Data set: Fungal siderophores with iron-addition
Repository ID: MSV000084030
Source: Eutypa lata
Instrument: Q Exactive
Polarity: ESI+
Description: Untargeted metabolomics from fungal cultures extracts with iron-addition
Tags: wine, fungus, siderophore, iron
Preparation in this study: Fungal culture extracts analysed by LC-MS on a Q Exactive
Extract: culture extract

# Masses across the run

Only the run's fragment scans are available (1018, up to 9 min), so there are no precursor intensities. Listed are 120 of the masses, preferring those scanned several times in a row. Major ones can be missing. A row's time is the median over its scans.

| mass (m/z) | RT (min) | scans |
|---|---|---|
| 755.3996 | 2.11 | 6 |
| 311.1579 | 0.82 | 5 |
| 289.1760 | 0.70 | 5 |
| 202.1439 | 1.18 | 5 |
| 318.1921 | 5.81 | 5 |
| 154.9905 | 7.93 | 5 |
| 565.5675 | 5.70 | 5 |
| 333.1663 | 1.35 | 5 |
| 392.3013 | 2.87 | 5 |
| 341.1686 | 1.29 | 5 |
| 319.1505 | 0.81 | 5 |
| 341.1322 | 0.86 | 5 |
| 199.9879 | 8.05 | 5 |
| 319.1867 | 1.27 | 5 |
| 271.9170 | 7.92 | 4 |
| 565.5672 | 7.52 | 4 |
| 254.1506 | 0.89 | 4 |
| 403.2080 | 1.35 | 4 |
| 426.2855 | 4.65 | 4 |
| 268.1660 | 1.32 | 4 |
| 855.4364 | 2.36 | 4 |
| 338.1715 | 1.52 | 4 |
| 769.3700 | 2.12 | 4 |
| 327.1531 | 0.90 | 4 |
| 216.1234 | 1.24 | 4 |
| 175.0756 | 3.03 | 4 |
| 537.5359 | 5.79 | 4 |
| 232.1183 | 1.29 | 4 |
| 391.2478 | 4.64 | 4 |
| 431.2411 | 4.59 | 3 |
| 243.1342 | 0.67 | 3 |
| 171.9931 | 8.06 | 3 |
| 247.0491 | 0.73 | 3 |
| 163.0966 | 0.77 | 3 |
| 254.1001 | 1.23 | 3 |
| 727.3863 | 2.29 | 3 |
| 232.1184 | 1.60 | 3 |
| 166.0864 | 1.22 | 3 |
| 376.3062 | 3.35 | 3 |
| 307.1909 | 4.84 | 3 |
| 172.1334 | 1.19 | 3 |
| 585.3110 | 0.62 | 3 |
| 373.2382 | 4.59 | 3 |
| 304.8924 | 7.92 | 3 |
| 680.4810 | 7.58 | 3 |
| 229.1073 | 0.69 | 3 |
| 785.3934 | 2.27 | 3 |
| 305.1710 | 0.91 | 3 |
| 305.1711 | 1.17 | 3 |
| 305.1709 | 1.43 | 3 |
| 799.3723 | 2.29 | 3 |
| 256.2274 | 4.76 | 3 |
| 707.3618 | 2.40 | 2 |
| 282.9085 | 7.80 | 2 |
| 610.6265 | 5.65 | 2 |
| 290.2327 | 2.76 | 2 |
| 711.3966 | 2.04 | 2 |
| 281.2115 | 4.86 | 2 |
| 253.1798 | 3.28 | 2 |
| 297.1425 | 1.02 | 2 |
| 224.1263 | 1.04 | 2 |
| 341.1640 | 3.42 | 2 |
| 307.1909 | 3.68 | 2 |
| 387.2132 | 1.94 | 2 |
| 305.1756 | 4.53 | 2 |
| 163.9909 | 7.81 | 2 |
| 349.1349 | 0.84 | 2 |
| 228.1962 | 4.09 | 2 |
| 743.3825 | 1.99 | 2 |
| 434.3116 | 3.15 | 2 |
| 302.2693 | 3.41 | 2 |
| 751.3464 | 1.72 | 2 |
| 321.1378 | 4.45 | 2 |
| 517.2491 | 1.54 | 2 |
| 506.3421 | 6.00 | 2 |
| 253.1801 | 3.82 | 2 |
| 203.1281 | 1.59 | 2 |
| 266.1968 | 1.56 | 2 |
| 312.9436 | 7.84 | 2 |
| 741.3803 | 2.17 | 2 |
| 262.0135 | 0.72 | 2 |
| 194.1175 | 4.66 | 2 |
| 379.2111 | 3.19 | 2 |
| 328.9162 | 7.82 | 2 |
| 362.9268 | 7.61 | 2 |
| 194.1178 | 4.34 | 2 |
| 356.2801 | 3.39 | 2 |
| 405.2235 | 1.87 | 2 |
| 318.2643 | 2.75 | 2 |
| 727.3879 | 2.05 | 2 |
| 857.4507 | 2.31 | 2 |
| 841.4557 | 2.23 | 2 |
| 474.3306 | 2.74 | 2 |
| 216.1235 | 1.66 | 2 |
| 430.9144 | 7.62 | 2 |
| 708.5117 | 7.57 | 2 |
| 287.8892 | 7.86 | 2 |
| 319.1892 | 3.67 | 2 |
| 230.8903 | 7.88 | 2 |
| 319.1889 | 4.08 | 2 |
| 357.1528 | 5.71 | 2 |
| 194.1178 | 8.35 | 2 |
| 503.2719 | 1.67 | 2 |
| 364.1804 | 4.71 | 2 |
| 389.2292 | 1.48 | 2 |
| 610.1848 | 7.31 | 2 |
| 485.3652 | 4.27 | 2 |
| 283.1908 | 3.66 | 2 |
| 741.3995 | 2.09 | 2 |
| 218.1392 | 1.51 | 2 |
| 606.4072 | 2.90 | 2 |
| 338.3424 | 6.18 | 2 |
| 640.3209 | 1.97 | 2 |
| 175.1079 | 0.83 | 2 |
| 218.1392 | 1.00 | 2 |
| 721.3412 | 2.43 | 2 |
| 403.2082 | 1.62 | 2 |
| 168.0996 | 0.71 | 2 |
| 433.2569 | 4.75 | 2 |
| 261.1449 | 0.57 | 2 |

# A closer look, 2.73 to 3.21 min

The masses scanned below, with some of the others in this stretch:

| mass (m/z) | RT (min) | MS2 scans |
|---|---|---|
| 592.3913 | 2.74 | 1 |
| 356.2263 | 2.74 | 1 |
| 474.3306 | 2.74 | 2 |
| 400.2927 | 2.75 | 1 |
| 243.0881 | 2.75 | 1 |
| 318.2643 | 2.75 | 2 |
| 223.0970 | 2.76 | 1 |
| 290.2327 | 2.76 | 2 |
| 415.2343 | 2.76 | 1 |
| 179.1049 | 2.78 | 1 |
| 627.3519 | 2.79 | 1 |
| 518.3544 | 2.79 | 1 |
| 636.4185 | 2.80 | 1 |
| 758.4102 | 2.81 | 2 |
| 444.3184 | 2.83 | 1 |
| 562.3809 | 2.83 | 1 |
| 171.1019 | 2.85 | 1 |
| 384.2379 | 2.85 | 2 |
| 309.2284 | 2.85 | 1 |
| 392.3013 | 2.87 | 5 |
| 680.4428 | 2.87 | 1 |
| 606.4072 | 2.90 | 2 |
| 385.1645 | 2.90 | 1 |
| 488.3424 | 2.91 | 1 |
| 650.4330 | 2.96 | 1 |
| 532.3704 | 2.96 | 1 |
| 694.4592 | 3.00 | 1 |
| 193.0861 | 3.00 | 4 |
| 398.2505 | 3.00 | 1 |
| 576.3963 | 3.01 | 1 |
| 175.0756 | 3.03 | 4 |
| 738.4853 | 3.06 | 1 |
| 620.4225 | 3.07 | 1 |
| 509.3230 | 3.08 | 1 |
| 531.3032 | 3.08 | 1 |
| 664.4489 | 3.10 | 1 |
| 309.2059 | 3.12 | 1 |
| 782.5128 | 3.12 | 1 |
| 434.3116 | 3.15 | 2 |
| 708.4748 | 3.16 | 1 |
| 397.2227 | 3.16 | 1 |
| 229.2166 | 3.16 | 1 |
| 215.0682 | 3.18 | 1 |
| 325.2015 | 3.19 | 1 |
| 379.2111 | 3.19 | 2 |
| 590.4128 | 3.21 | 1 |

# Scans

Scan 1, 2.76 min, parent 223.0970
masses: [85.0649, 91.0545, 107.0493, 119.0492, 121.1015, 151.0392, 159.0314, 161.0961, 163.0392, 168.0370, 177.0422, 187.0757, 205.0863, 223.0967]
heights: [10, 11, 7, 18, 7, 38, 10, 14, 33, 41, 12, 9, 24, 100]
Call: Likely formula C12H14O4 ([M+H]+, ion C12H15O4+). (p = 0.85).
Ranked candidates for C12H14O4 [M+H]+: 0.09 CC(C)(O)C1Cc2cc(C(=O)O)ccc2O1; 0.06 Graphostrin F, CC(=CCc1cc(C(=O)O)ccc1O)CO; 0.04 Terreprenphenol B, CC1(C)OC1Cc1cc(C(=O)O)ccc1O; 0.81 something else
Assigned peaks: m/z 223.0967 C12H15O4+ precursor; m/z 205.0863 C12H13O3+; m/z 187.0757 C12H11O2+; m/z 163.0392 C9H7O3+; m/z 161.0961 C11H13O+; m/z 151.0392 C8H7O3+; m/z 121.1015 C9H13+; m/z 119.0492 C8H7O+; m/z 107.0493 C7H7O+; m/z 91.0545 C7H7+; m/z 85.0649 C5H9O+

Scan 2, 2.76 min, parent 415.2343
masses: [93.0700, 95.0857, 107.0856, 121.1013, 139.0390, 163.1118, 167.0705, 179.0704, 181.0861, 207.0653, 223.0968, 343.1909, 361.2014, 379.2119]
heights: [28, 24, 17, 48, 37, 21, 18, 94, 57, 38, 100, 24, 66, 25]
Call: Likely formula C21H34O8 ([M+H]+, ion C21H35O8+). (p = 0.96).
Assigned peaks: m/z 379.2119 C21H31O6+; m/z 361.2014 C21H29O5+; m/z 343.1909 C21H27O4+; m/z 223.0968 C12H15O4+; m/z 207.0653 C11H11O4+; m/z 181.0861 C10H13O3+; m/z 179.0704 C10H11O3+; m/z 167.0705 C9H11O3+; m/z 163.1118 C11H15O+; m/z 139.0390 C7H7O3+; m/z 121.1013 C9H13+; m/z 107.0856 C8H11+; m/z 95.0857 C7H11+; m/z 93.0700 C7H9+

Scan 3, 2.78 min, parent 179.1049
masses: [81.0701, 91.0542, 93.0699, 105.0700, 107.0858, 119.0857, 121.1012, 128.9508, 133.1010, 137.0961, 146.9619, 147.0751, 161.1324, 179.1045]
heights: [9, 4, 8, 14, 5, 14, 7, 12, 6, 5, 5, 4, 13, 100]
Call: Small ions: 137.0961 C9H13O+, 133.1010 C10H13+, 121.1012 C9H13+, 119.0857 C9H11+, 107.0858 C8H11+, 105.0700 C8H9+, 93.0699 C7H9+, 91.0542 C7H7+, 81.0701 C6H9+. Commonly read as 91.0542 (benzyl or tropylium), though other structures fit.

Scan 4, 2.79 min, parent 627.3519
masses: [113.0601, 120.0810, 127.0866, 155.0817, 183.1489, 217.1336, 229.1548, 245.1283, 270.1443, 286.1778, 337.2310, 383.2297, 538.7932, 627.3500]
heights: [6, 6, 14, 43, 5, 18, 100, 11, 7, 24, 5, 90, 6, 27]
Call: [M+H]+ of C32H46N6O7; probably Isoleucine, L-prolyl-phenylalanyl-prolylglycyl-prolyl-, CCC(C)C(NC(=O)C1CCCN1C(=O)CNC(=O)C1CCCN1C(=O)C(Cc1ccccc1)NC(=O)C1CCCN1)C(=O)O or a near isomer. (p = 0.72). Likely class: Polypeptides.
Assigned peaks: m/z 627.3500 C32H47N6O7+ precursor; m/z 383.2297 C18H31N4O5+; m/z 270.1443 C12H20N3O4+; m/z 245.1283 C14H17N2O2+; m/z 229.1548 C11H21N2O3+; m/z 217.1336 C13H17N2O+; m/z 183.1489 C10H19N2O+; m/z 155.0817 C7H11N2O2+; m/z 127.0866 C6H11N2O+; m/z 120.0810 C8H10N+; m/z 113.0601 C6H9O2+

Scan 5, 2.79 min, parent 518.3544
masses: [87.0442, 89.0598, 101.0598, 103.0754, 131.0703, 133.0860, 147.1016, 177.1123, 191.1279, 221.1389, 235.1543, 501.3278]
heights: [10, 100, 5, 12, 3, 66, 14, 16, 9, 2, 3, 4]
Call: Likely formula C23H48O11 ([M+NH4]+, ion C23H52NO11+). (p = 0.96). Likely class: Organooxygen compounds.
Assigned peaks: m/z 501.3278 C23H49O11+; m/z 191.1279 C9H19O4+; m/z 177.1123 C8H17O4+; m/z 147.1016 C7H15O3+; m/z 133.0860 C6H13O3+; m/z 103.0754 C5H11O2+; m/z 101.0598 C5H9O2+; m/z 89.0598 C4H9O2+; m/z 87.0442 C4H7O2+

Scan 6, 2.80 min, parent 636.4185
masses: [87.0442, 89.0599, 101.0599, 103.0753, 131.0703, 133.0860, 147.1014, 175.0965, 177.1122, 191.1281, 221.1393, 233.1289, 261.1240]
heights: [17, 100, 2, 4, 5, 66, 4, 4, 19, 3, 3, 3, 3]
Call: Likely formula C28H58O14 ([M+NH4]+, ion C28H62NO14+). (p = 0.93). Likely class: Organooxygen compounds.
Ranked candidates for C28H58O14 [M+NH4]+: 0.19 CCOCCOCCOCCOCCOCCOCCOCCOCCOCCOCCOCCOCCOCCO; 0.13 OCCOCCOCCOCCOCCOCCOCCCCOCCOCCOCCOCCOCCOCCO (in silico); 0.68 something else
Assigned peaks: m/z 177.1122 C8H17O4+; m/z 175.0965 C8H15O4+; m/z 147.1014 C7H15O3+; m/z 133.0860 C6H13O3+; m/z 131.0703 C6H11O3+; m/z 89.0599 C4H9O2+; m/z 87.0442 C4H7O2+

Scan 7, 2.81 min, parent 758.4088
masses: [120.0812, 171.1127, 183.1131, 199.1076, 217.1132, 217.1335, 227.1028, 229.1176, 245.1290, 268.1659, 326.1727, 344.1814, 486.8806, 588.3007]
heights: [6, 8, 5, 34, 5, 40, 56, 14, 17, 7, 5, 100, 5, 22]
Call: Likely formula C37H55N7O10 ([M+H]+, ion C37H56N7O10+). (p = 0.82).
Ranked candidates for C37H55N7O10 [M+H]+: 0.15 CC(NC(=O)C(N)C(C)C)C(=O)N1CCCC1C(=O)NC(Cc1ccccc1)C(=O)N1CCCC1C(=O)NC(CCC(=O)O)C(=O)NC(C(=O)O)C(C)C (in silico); 0.85 something else
Assigned peaks: m/z 588.3007 C24H42N7O10+; m/z 344.1814 C15H26N3O6+; m/z 326.1727 C16H20N7O+; m/z 268.1659 C13H22N3O3+; m/z 245.1290 C14H17N2O2+; m/z 229.1176 C10H17N2O4+; m/z 227.1028 C10H15N2O4+; m/z 217.1335 C13H17N2O+; m/z 199.1076 C9H15N2O3+; m/z 183.1131 C9H15N2O2+; m/z 171.1127 C8H15N2O2+; m/z 120.0812 C8H10N+

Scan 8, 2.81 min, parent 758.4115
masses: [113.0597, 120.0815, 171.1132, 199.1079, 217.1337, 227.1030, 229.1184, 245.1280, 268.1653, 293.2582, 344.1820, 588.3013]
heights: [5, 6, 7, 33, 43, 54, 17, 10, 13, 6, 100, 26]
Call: Likely formula C37H55N7O10 ([M+H]+, ion C37H56N7O10+). (p = 0.84). Likely class: Carboxylic acids and derivatives.
Ranked candidates for C37H55N7O10 [M+H]+: 0.22 CC(NC(=O)C(N)C(C)C)C(=O)N1CCCC1C(=O)NC(Cc1ccccc1)C(=O)N1CCCC1C(=O)NC(CCC(=O)O)C(=O)NC(C(=O)O)C(C)C (in silico); 0.78 something else
Assigned peaks: m/z 293.2582 C18H33N2O+; m/z 268.1653 C13H22N3O3+; m/z 245.1280 C14H17N2O2+; m/z 229.1184 C10H17N2O4+; m/z 227.1030 C10H15N2O4+; m/z 217.1337 C13H17N2O+; m/z 199.1079 C9H15N2O3+; m/z 171.1132 C8H15N2O2+; m/z 120.0815 C8H10N+; m/z 113.0597 C6H9O2+

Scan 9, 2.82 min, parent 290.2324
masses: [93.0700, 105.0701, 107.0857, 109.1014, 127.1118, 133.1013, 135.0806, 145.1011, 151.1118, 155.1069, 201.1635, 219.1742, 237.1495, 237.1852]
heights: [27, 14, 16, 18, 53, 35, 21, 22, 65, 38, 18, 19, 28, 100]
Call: Likely formula C15H28O4 ([M+NH4]+, ion C15H32NO4+). (p = 0.89).
Assigned peaks: m/z 237.1852 C15H25O2+; m/z 219.1742 C15H23O+; m/z 201.1635 C15H21+; m/z 155.1069 C9H15O2+; m/z 151.1118 C10H15O+; m/z 145.1011 C11H13+; m/z 135.0806 C9H11O+; m/z 133.1013 C10H13+; m/z 127.1118 C8H15O+; m/z 109.1014 C8H13+; m/z 107.0857 C8H11+; m/z 105.0701 C8H9+; m/z 93.0700 C7H9+

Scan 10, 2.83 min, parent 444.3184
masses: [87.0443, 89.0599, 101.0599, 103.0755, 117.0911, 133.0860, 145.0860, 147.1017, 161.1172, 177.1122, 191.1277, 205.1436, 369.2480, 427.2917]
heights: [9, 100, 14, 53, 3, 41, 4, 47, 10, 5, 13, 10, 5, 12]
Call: Likely formula C20H42O9 ([M+NH4]+, ion C20H46NO9+). (p = 0.93). Likely class: Organooxygen compounds.
Assigned peaks: m/z 427.2917 C20H43O9+; m/z 369.2480 C17H37O8+; m/z 205.1436 C10H21O4+; m/z 191.1277 C9H19O4+; m/z 177.1122 C8H17O4+; m/z 161.1172 C8H17O3+; m/z 147.1017 C7H15O3+; m/z 133.0860 C6H13O3+; m/z 103.0755 C5H11O2+; m/z 101.0599 C5H9O2+; m/z 89.0599 C4H9O2+; m/z 87.0443 C4H7O2+

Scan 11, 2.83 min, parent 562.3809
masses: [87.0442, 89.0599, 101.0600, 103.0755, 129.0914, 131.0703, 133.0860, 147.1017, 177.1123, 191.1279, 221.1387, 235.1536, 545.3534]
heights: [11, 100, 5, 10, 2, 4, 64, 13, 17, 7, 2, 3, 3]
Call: Likely formula C25H52O12 ([M+NH4]+, ion C25H56NO12+). (p = 0.98).
Ranked candidates for C25H52O12 [M+NH4]+: 0.06 CC(C)OCCOCCOCCOCCOCCOCCOCCOCCOCCOCCOCCO; 0.05 CCOCCOCCOCCOCCOCCOCCOCCOCCOCCOCCOCCOC; 0.04 CC(COCCOCCOCCOCCOCCO)OCC(C)OCC(C)OCCOCCOCCO (in silico); 0.85 something else
Assigned peaks: m/z 191.1279 C9H19O4+; m/z 177.1123 C8H17O4+; m/z 147.1017 C7H15O3+; m/z 133.0860 C6H13O3+; m/z 103.0755 C5H11O2+; m/z 101.0600 C5H9O2+; m/z 89.0599 C4H9O2+; m/z 87.0442 C4H7O2+

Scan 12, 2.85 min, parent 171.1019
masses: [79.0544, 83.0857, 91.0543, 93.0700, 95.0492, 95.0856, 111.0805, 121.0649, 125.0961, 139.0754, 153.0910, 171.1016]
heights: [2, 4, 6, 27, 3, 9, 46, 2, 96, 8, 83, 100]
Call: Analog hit: Terrein | CCCC1CC(=O)C(=O)C1=O | [M+H]+ | delta +16.0313 | +CH4. That gives C9H14O3 ([M+H]+). The formula is firmer than the structure.
Assigned peaks: m/z 171.1016 C9H15O3+ precursor; m/z 153.0910 C9H13O2+; m/z 125.0961 C8H13O+; m/z 111.0805 C7H11O+; m/z 95.0856 C7H11+; m/z 95.0492 C6H7O+; m/z 93.0700 C7H9+; m/z 91.0543 C7H7+; m/z 79.0544 C6H7+

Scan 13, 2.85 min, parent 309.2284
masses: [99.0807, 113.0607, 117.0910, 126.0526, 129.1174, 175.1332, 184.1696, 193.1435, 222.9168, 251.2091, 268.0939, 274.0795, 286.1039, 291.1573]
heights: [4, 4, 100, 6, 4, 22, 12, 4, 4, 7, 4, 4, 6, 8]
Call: Likely formula C15H32O6 ([M+H]+, ion C15H33O6+). (p = 0.98). Likely class: Organooxygen compounds.
Ranked candidates for C15H32O6 [M+H]+: 0.18 PPG (5), CC(O)COC(C)COC(C)COC(C)COC(C)CO; 0.09 OCCCOCCCOCCCOCCCOCCCO; 0.05 CC(O)COCC(C)OC(C)COCC(C)OC(C)CO; 0.68 something else
Assigned peaks: m/z 175.1332 C9H19O3+; m/z 117.0910 C6H13O2+; m/z 113.0607 C6H9O2+

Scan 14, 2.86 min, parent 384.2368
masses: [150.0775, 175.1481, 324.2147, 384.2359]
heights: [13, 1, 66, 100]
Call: Losses from the precursor: C2H4O2 to 324.2147. Small ions: 150.0775 C6H8N5+.

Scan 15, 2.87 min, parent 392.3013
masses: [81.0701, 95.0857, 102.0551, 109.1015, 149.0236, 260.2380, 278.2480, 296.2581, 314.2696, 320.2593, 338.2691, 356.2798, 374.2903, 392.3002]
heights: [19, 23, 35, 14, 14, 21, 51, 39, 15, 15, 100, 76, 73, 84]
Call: Likely formula C20H41NO6 ([M+H]+, ion C20H42NO6+). (p = 0.98).
Assigned peaks: m/z 392.3002 C20H42NO6+ precursor; m/z 374.2903 C20H40NO5+; m/z 356.2798 C20H38NO4+; m/z 338.2691 C20H36NO3+; m/z 320.2593 C20H34NO2+; m/z 314.2696 C18H36NO3+; m/z 296.2581 C18H34NO2+; m/z 278.2480 C18H32NO+; m/z 260.2380 C18H30N+; m/z 109.1015 C8H13+; m/z 102.0551 C4H8NO2+; m/z 95.0857 C7H11+; m/z 81.0701 C6H9+

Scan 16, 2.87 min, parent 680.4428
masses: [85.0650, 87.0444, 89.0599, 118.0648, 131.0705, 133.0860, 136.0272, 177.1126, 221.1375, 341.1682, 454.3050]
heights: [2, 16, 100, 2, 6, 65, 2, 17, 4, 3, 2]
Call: Likely formula C30H62O15 ([M+NH4]+, ion C30H66NO15+). (p = 0.87). Likely class: Organooxygen compounds.
Ranked candidates for C30H62O15 [M+NH4]+: 0.43 CCOCCOCCOCCOCCOCCOCCOCCOCCOCCOCCOCCOCCOCCOCCO; 0.17 OCCOCCOCCOCCOCCOCCOCCCCOCCOCCOCCOCCOCCOCCOCCO; 0.40 something else
Assigned peaks: m/z 177.1126 C8H17O4+; m/z 133.0860 C6H13O3+; m/z 131.0705 C6H11O3+; m/z 89.0599 C4H9O2+; m/z 87.0444 C4H7O2+

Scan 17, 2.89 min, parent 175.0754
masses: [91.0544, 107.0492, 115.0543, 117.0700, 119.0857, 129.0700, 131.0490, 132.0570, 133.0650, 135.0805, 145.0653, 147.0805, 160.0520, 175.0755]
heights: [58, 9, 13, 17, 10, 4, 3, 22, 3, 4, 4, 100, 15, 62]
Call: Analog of 4-Phenyl-3-buten-2-one (CC(=O)C=Cc1ccccc1); mass difference +27.9949, +CO. Ion C11H11O2+, neutral C11H10O2. The link is tentative.
Assigned peaks: m/z 160.0520 C10H8O2+•; m/z 147.0805 C10H11O+; m/z 145.0653 C10H9O+; m/z 133.0650 C9H9O+; m/z 132.0570 C9H8O+•; m/z 131.0490 C9H7O+; m/z 129.0700 C10H9+; m/z 119.0857 C9H11+; m/z 117.0700 C9H9+; m/z 115.0543 C9H7+; m/z 107.0492 C7H7O+; m/z 91.0544 C7H7+

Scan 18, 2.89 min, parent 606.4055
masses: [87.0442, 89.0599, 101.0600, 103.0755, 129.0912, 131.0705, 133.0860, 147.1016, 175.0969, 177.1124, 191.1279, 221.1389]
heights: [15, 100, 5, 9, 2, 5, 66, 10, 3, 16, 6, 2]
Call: Likely formula C27H56O13 ([M+NH4]+, ion C27H60NO13+). (p = 0.99).
Assigned peaks: m/z 191.1279 C9H19O4+; m/z 177.1124 C8H17O4+; m/z 147.1016 C7H15O3+; m/z 133.0860 C6H13O3+; m/z 131.0705 C6H11O3+; m/z 103.0755 C5H11O2+; m/z 101.0600 C5H9O2+; m/z 89.0599 C4H9O2+; m/z 87.0442 C4H7O2+

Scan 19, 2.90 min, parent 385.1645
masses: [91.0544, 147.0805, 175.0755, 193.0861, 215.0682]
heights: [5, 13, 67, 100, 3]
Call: Possibly a dimer of the ion at 193.0861. Ranked ion formulas (unconfirmed): C22H25O6+ 0.85. Under C22H25O6+: fragment formulas: 193.0861 C11H13O3+, 175.0755 C11H11O2+, 147.0805 C10H11O+, 91.0544 C7H7+.

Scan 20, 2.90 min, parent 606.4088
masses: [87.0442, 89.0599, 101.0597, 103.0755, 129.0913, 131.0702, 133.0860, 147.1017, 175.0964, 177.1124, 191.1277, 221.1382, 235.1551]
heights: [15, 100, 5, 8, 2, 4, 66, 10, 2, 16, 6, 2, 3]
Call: Likely formula C27H56O13 ([M+NH4]+, ion C27H60NO13+). (p = 0.99). Likely class: Organooxygen compounds.
Assigned peaks: m/z 191.1277 C9H19O4+; m/z 177.1124 C8H17O4+; m/z 147.1017 C7H15O3+; m/z 133.0860 C6H13O3+; m/z 103.0755 C5H11O2+; m/z 101.0597 C5H9O2+; m/z 89.0599 C4H9O2+; m/z 87.0442 C4H7O2+

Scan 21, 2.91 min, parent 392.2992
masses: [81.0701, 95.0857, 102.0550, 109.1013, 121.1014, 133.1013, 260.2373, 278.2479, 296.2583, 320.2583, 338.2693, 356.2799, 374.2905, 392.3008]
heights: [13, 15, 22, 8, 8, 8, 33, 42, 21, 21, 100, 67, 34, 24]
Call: Likely formula C20H41NO6 ([M+H]+, ion C20H42NO6+). (p = 0.99).
Assigned peaks: m/z 392.3008 C20H42NO6+ precursor; m/z 374.2905 C20H40NO5+; m/z 356.2799 C20H38NO4+; m/z 338.2693 C20H36NO3+; m/z 320.2583 C20H34NO2+; m/z 296.2583 C18H34NO2+; m/z 278.2479 C18H32NO+; m/z 260.2373 C18H30N+; m/z 133.1013 C10H13+; m/z 121.1014 C9H13+; m/z 109.1013 C8H13+; m/z 102.0550 C4H8NO2+; m/z 95.0857 C7H11+; m/z 81.0701 C6H9+

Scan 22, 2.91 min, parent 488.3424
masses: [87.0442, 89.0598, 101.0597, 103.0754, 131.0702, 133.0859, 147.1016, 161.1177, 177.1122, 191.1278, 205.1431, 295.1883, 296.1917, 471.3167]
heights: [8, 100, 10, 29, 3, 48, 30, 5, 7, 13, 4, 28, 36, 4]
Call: Likely formula C22H46O10 ([M+NH4]+, ion C22H50NO10+). (p = 0.94). Likely class: Organooxygen compounds.
Ranked candidates for C22H46O10 [M+NH4]+: 0.28 CCCOCCOCCOCCOCCOCCOCCOCCOCCOCCOC; 0.11 COCCOCCOCCOCCOCCOCCOCCOCCOCCOC(C)C; 0.61 something else
Assigned peaks: m/z 471.3167 C22H47O10+; m/z 191.1278 C9H19O4+; m/z 177.1122 C8H17O4+; m/z 161.1177 C8H17O3+; m/z 147.1016 C7H15O3+; m/z 133.0859 C6H13O3+; m/z 103.0754 C5H11O2+; m/z 101.0597 C5H9O2+; m/z 89.0598 C4H9O2+; m/z 87.0442 C4H7O2+

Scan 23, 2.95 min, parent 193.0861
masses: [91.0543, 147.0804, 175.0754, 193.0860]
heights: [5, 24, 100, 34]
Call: Composition C11H13O3+; not identified further. (p = 1.00).
Assigned peaks: m/z 193.0860 C11H13O3+ precursor; m/z 175.0754 C11H11O2+; m/z 147.0804 C10H11O+; m/z 91.0543 C7H7+

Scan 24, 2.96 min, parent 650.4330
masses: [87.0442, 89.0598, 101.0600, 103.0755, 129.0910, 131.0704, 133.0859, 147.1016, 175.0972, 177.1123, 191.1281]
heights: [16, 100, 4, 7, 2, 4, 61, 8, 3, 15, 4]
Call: Likely formula C29H60O14 ([M+NH4]+, ion C29H64NO14+). (p = 0.92). Likely class: Organooxygen compounds.
Assigned peaks: m/z 191.1281 C9H19O4+; m/z 177.1123 C8H17O4+; m/z 147.1016 C7H15O3+; m/z 133.0859 C6H13O3+; m/z 131.0704 C6H11O3+; m/z 103.0755 C5H11O2+; m/z 101.0600 C5H9O2+; m/z 89.0598 C4H9O2+; m/z 87.0442 C4H7O2+

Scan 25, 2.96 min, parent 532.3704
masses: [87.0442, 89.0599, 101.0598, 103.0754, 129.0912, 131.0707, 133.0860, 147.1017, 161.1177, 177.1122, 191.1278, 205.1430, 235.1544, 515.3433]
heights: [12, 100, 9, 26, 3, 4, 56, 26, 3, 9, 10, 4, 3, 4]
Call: Likely formula C24H50O11 ([M+NH4]+, ion C24H54NO11+). (p = 0.97). Likely class: Organooxygen compounds.
Ranked candidates for C24H50O11 [M+NH4]+: 0.11 COCCOCCOCCOCCOCCOCCOCCOCCOCCOCCOC(C)C; 0.89 something else
Assigned peaks: m/z 515.3433 C24H51O11+; m/z 191.1278 C9H19O4+; m/z 177.1122 C8H17O4+; m/z 147.1017 C7H15O3+; m/z 133.0860 C6H13O3+; m/z 103.0754 C5H11O2+; m/z 101.0598 C5H9O2+; m/z 89.0599 C4H9O2+; m/z 87.0442 C4H7O2+

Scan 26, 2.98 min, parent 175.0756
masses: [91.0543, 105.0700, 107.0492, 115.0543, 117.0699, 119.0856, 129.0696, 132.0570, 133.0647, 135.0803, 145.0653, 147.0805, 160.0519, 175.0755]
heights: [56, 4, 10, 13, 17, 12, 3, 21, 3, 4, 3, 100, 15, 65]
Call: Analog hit: 4-Phenyl-3-buten-2-one | CC(=O)C=Cc1ccccc1 | [M+H]+ | delta +27.9949 | +CO. Formula C11H10O2, [M+H]+. Treat the relationship as a lead only.
Assigned peaks: m/z 160.0519 C10H8O2+•; m/z 147.0805 C10H11O+; m/z 145.0653 C10H9O+; m/z 133.0647 C9H9O+; m/z 132.0570 C9H8O+•; m/z 129.0696 C10H9+; m/z 119.0856 C9H11+; m/z 117.0699 C9H9+; m/z 115.0543 C9H7+; m/z 107.0492 C7H7O+; m/z 105.0700 C8H9+; m/z 91.0543 C7H7+

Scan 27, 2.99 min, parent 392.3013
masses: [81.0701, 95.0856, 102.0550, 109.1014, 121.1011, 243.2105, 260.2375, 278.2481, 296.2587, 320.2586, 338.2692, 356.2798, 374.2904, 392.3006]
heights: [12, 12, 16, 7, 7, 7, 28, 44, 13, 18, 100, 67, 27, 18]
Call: Composition C20H42NO6+; not identified further. (p = 0.99).
Assigned peaks: m/z 392.3006 C20H42NO6+ precursor; m/z 374.2904 C20H40NO5+; m/z 356.2798 C20H38NO4+; m/z 338.2692 C20H36NO3+; m/z 320.2586 C20H34NO2+; m/z 296.2587 C18H34NO2+; m/z 278.2481 C18H32NO+; m/z 260.2375 C18H30N+; m/z 243.2105 C18H27+; m/z 121.1011 C9H13+; m/z 109.1014 C8H13+; m/z 102.0550 C4H8NO2+; m/z 95.0856 C7H11+; m/z 81.0701 C6H9+

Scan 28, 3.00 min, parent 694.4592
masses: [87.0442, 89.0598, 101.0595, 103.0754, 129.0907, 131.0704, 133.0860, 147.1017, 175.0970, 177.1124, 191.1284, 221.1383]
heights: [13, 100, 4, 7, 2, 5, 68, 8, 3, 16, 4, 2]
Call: Likely formula C31H64O15 ([M+NH4]+, ion C31H68NO15+). (p = 0.85). Likely class: Organooxygen compounds.
Assigned peaks: m/z 191.1284 C9H19O4+; m/z 177.1124 C8H17O4+; m/z 147.1017 C7H15O3+; m/z 133.0860 C6H13O3+; m/z 131.0704 C6H11O3+; m/z 103.0754 C5H11O2+; m/z 101.0595 C5H9O2+; m/z 89.0598 C4H9O2+; m/z 87.0442 C4H7O2+

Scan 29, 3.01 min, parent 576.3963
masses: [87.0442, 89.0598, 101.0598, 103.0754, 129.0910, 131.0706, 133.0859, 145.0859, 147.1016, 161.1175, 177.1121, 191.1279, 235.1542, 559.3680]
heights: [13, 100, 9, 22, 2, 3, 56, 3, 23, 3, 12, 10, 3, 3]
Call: Likely formula C26H54O12 ([M+NH4]+, ion C26H58NO12+). (p = 0.96). Likely class: Organooxygen compounds.
Ranked candidates for C26H54O12 [M+NH4]+: 0.16 COCCOCCOCCOCCOCCOCCOCCOCCOCCOCCOCCOC(C)C; 0.08 CCCCOCCOCCOCCOCCOCCOCCOCCOCCOCCOCCOCCO; 0.76 something else
Assigned peaks: m/z 191.1279 C9H19O4+; m/z 177.1121 C8H17O4+; m/z 147.1016 C7H15O3+; m/z 133.0859 C6H13O3+; m/z 103.0754 C5H11O2+; m/z 101.0598 C5H9O2+; m/z 89.0598 C4H9O2+; m/z 87.0442 C4H7O2+

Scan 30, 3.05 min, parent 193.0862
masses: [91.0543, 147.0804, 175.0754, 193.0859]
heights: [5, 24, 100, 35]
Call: Likely formula C11H12O3 ([M+H]+, ion C11H13O3+). (p = 0.99).
Ranked candidates for C11H12O3 [M+H]+: 0.13 5-Methylmellein, Cc1ccc(O)c2c1CC(C)OC2=O; 0.13 8-methoxy-3-methyl-3,4-dihydro-1H-2-benzopyran-1-one, COc1cccc2c1C(=O)OC(C)C2; 0.05 8-hydroxy-3,7-dimethyl-3,4-dihydroisochromen-1-one, Cc1ccc2c(c1O)C(=O)OC(C)C2; 0.05 8-hydroxy-3,6-dimethyl-3,4-dihydroisochromen-1-one, Cc1cc(O)c2c(c1)CC(C)OC2=O; 0.64 something else
Assigned peaks: m/z 193.0859 C11H13O3+ precursor; m/z 175.0754 C11H11O2+; m/z 147.0804 C10H11O+; m/z 91.0543 C7H7+

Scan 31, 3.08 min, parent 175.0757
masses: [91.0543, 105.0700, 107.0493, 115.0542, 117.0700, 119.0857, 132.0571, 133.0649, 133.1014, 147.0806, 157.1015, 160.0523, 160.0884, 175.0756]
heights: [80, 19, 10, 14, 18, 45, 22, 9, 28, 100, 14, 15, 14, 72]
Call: Composition C11H11O2+; not identified further. (p = 1.00).
Assigned peaks: m/z 175.0756 C11H11O2+ precursor; m/z 160.0523 C10H8O2+•; m/z 147.0806 C10H11O+; m/z 133.0649 C9H9O+; m/z 132.0571 C9H8O+•; m/z 119.0857 C9H11+; m/z 117.0700 C9H9+; m/z 115.0542 C9H7+; m/z 107.0493 C7H7O+; m/z 105.0700 C8H9+; m/z 91.0543 C7H7+

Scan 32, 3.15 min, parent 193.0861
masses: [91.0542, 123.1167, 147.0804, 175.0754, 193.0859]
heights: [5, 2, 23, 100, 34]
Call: Likely formula C11H12O3 ([M+H]+, ion C11H13O3+). (p = 0.99).
Ranked candidates for C11H12O3 [M+H]+: 0.13 5-Methylmellein, Cc1ccc(O)c2c1CC(C)OC2=O; 0.13 8-methoxy-3-methyl-3,4-dihydro-1H-2-benzopyran-1-one, COc1cccc2c1C(=O)OC(C)C2; 0.05 8-hydroxy-3,7-dimethyl-3,4-dihydroisochromen-1-one, Cc1ccc2c(c1O)C(=O)OC(C)C2; 0.05 8-hydroxy-3,6-dimethyl-3,4-dihydroisochromen-1-one, Cc1cc(O)c2c(c1)CC(C)OC2=O; 0.64 something else
Assigned peaks: m/z 193.0859 C11H13O3+ precursor; m/z 175.0754 C11H11O2+; m/z 147.0804 C10H11O+; m/z 91.0542 C7H7+

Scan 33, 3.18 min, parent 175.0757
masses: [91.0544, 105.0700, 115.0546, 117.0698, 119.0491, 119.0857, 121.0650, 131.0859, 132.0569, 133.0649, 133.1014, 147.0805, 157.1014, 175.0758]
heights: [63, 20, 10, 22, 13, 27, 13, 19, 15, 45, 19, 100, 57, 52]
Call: Composition C11H11O2+; not identified further. (p = 1.00).
Assigned peaks: m/z 175.0758 C11H11O2+ precursor; m/z 147.0805 C10H11O+; m/z 133.0649 C9H9O+; m/z 132.0569 C9H8O+•; m/z 131.0859 C10H11+; m/z 121.0650 C8H9O+; m/z 119.0857 C9H11+; m/z 119.0491 C8H7O+; m/z 117.0698 C9H9+; m/z 115.0546 C9H7+; m/z 105.0700 C8H9+; m/z 91.0544 C7H7+

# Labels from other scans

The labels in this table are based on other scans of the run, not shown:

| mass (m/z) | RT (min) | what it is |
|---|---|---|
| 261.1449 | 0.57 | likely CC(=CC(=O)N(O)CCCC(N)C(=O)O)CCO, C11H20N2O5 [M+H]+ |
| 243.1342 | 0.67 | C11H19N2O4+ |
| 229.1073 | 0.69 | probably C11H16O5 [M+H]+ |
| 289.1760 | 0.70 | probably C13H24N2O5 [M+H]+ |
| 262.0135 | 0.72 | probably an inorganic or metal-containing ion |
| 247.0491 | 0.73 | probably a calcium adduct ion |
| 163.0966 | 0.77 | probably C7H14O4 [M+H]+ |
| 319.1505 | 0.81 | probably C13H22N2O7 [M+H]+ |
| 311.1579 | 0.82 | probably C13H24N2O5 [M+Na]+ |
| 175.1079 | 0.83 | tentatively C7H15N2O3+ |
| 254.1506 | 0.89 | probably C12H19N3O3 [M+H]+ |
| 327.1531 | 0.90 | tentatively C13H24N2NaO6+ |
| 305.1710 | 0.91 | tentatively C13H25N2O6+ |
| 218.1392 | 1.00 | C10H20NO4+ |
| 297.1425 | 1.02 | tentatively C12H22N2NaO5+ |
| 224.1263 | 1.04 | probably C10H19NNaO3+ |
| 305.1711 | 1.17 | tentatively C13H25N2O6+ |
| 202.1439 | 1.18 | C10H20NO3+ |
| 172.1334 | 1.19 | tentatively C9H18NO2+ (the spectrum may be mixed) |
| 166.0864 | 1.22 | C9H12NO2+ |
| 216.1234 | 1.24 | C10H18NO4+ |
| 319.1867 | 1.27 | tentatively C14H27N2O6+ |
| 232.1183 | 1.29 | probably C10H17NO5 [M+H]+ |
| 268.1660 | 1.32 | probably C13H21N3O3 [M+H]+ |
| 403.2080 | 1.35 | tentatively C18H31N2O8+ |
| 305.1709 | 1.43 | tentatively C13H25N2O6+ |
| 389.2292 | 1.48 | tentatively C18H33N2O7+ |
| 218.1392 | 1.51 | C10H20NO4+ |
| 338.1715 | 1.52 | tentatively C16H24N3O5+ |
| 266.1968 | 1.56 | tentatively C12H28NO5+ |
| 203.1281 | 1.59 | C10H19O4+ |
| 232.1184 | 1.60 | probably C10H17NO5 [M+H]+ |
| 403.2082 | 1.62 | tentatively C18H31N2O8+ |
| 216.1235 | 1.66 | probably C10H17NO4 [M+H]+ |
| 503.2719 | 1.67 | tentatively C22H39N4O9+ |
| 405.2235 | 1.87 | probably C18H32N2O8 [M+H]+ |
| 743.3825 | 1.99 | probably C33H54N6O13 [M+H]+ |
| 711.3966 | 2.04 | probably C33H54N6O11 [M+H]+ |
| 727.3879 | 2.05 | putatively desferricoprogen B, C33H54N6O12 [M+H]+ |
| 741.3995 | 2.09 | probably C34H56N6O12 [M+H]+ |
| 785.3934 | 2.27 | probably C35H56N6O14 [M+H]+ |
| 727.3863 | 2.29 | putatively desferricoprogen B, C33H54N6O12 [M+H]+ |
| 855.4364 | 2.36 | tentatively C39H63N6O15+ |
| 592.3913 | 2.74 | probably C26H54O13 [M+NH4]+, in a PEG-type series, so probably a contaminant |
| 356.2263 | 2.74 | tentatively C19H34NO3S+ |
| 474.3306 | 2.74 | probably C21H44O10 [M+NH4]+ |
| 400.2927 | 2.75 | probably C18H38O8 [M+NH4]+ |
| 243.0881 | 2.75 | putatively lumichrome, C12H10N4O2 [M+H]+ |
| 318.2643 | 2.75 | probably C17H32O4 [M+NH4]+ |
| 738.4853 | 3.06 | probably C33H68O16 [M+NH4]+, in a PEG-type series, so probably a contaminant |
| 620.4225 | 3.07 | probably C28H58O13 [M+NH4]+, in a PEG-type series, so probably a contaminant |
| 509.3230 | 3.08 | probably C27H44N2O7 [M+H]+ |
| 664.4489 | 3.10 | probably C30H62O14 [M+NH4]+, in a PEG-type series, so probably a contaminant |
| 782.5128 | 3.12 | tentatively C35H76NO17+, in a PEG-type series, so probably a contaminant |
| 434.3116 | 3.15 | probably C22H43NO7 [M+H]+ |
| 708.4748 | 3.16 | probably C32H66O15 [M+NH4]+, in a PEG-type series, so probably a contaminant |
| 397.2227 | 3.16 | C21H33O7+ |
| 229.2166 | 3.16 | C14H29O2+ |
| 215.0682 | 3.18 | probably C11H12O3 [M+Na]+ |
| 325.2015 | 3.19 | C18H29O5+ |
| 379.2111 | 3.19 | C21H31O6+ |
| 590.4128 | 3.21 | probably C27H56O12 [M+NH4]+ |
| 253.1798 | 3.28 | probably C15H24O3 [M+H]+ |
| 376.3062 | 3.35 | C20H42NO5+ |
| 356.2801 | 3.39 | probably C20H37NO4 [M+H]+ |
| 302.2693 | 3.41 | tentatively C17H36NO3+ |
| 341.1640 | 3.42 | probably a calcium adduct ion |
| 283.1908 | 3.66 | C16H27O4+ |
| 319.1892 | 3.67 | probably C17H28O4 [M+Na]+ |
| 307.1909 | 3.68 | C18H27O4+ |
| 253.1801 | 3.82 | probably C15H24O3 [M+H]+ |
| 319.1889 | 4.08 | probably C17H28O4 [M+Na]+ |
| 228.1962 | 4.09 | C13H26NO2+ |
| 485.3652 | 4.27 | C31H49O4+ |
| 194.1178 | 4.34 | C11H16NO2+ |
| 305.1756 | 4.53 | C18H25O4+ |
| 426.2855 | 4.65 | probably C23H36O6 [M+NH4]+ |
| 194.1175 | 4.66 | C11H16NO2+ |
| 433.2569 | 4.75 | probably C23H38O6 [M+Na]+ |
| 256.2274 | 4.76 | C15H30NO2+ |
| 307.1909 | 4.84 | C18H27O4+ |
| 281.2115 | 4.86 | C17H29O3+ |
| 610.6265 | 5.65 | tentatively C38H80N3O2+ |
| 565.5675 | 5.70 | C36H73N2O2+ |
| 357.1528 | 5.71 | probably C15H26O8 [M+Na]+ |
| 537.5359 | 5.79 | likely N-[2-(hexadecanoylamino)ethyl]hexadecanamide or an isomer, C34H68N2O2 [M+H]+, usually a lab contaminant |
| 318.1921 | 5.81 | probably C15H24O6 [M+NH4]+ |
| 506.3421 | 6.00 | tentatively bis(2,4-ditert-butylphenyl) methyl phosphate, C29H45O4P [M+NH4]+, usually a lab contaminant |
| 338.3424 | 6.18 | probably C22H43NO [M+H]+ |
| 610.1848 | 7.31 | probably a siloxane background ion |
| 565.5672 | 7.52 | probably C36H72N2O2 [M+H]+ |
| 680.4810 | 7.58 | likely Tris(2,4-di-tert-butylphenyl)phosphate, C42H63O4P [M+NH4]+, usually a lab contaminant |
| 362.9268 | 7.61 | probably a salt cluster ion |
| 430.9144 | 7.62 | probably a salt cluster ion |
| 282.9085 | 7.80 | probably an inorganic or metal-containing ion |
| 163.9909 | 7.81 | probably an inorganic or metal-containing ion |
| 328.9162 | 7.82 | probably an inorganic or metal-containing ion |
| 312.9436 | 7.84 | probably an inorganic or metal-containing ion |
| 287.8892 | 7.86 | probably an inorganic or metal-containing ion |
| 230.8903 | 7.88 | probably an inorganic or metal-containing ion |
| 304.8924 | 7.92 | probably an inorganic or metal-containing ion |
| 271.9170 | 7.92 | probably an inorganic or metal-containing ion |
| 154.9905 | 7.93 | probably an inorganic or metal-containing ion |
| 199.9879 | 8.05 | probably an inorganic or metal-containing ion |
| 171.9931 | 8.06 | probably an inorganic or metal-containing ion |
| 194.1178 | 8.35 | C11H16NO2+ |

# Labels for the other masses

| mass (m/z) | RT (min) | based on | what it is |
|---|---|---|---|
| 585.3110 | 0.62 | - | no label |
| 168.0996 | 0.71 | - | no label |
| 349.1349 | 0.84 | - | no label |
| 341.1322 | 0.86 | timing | probably [M+Na]+ of the molecule that gives 319.1505 (C13H22N2O7) |
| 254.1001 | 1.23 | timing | probably [M+Na]+ of the molecule that gives 232.1183 (C10H17NO5) |
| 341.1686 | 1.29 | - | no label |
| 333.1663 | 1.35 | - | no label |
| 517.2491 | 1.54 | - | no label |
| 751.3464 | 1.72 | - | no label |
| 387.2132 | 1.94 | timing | probably [M+H-H2O]+ of the molecule that gives 405.2235 (C18H32N2O8) |
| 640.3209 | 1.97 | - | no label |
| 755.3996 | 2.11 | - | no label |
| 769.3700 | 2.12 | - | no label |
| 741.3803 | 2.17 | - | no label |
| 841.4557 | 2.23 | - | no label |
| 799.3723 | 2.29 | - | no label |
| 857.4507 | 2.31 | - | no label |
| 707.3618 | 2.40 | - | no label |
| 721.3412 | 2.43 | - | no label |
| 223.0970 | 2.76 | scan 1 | probably C12H14O4 [M+H]+ |
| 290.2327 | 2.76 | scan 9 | probably C15H28O4 [M+NH4]+ |
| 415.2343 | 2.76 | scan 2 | probably C21H34O8 [M+H]+ |
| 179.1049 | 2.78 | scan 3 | no label |
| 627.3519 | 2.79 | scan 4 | likely Isoleucine, L-prolyl-phenylalanyl-prolylglycyl-prolyl- or an isomer, C32H46N6O7 [M+H]+ |
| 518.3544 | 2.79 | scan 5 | probably C23H48O11 [M+NH4]+, in a PEG-type series, so probably a contaminant |
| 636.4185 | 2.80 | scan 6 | probably C28H58O14 [M+NH4]+, in a PEG-type series, so probably a contaminant |
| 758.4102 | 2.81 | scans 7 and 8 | probably C37H55N7O10 [M+H]+ |
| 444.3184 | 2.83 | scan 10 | probably C20H42O9 [M+NH4]+ |
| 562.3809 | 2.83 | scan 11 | probably C25H52O12 [M+NH4]+, in a PEG-type series, so probably a contaminant |
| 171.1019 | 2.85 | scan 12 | probably C9H14O3 [M+H]+ |
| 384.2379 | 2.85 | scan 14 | no label |
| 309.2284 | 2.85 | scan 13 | probably C15H32O6 [M+H]+ |
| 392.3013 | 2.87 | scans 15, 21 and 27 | probably C20H41NO6 [M+H]+ |
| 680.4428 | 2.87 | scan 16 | probably C30H62O15 [M+NH4]+, in a PEG-type series, so probably a contaminant |
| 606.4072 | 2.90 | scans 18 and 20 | probably C27H56O13 [M+NH4]+, in a PEG-type series, so probably a contaminant |
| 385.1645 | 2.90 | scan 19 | no label |
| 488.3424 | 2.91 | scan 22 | probably C22H46O10 [M+NH4]+, in a PEG-type series, so probably a contaminant |
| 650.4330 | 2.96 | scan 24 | probably C29H60O14 [M+NH4]+, in a PEG-type series, so probably a contaminant |
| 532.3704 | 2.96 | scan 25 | probably C24H50O11 [M+NH4]+, in a PEG-type series, so probably a contaminant |
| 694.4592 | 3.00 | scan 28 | probably C31H64O15 [M+NH4]+, in a PEG-type series, so probably a contaminant |
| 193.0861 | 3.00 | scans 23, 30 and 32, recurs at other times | probably C11H12O3 [M+H]+ (perhaps background, or a peak's tail) |
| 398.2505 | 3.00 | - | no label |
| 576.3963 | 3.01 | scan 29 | probably C26H54O12 [M+NH4]+, in a PEG-type series, so probably a contaminant |
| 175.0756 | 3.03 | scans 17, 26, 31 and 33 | probably C11H10O2 [M+H]+ |
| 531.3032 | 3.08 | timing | probably [M+Na]+ of the molecule that gives 509.3230 (C27H44N2O7) |
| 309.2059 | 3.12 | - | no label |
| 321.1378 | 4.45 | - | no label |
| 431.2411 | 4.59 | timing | probably [M+Na]+ of the molecule that gives 426.2855 (C23H36O6) |
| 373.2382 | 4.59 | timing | probably [M+H-2H2O]+ of the molecule that gives 426.2855 (C23H36O6) |
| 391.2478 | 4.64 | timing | probably [M+H-H2O]+ of the molecule that gives 426.2855 (C23H36O6) |
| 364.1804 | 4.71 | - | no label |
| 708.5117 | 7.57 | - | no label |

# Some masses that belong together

- At 0.81 min, 2 masses probably come from one molecule, C13H22N2O7: 319.1505 [M+H]+ and 341.1322 [M+Na]+.
- At 1.29 min, 2 masses probably come from one molecule, C10H17NO5: 232.1183 [M+H]+ and 254.1001 [M+Na]+.
- At 1.87 min, 2 masses probably come from one molecule, C18H32N2O8: 405.2235 [M+H]+ and 387.2132 [M+H-H2O]+.
- At 3.08 min, 2 masses probably come from one molecule, C27H44N2O7: 509.3230 [M+H]+ and 531.3032 [M+Na]+.
- At 4.65 min, 4 masses probably come from one molecule, C23H36O6: 426.2855 [M+NH4]+, 431.2411 [M+Na]+, 391.2478 [M+H-H2O]+ and 373.2382 [M+H-2H2O]+.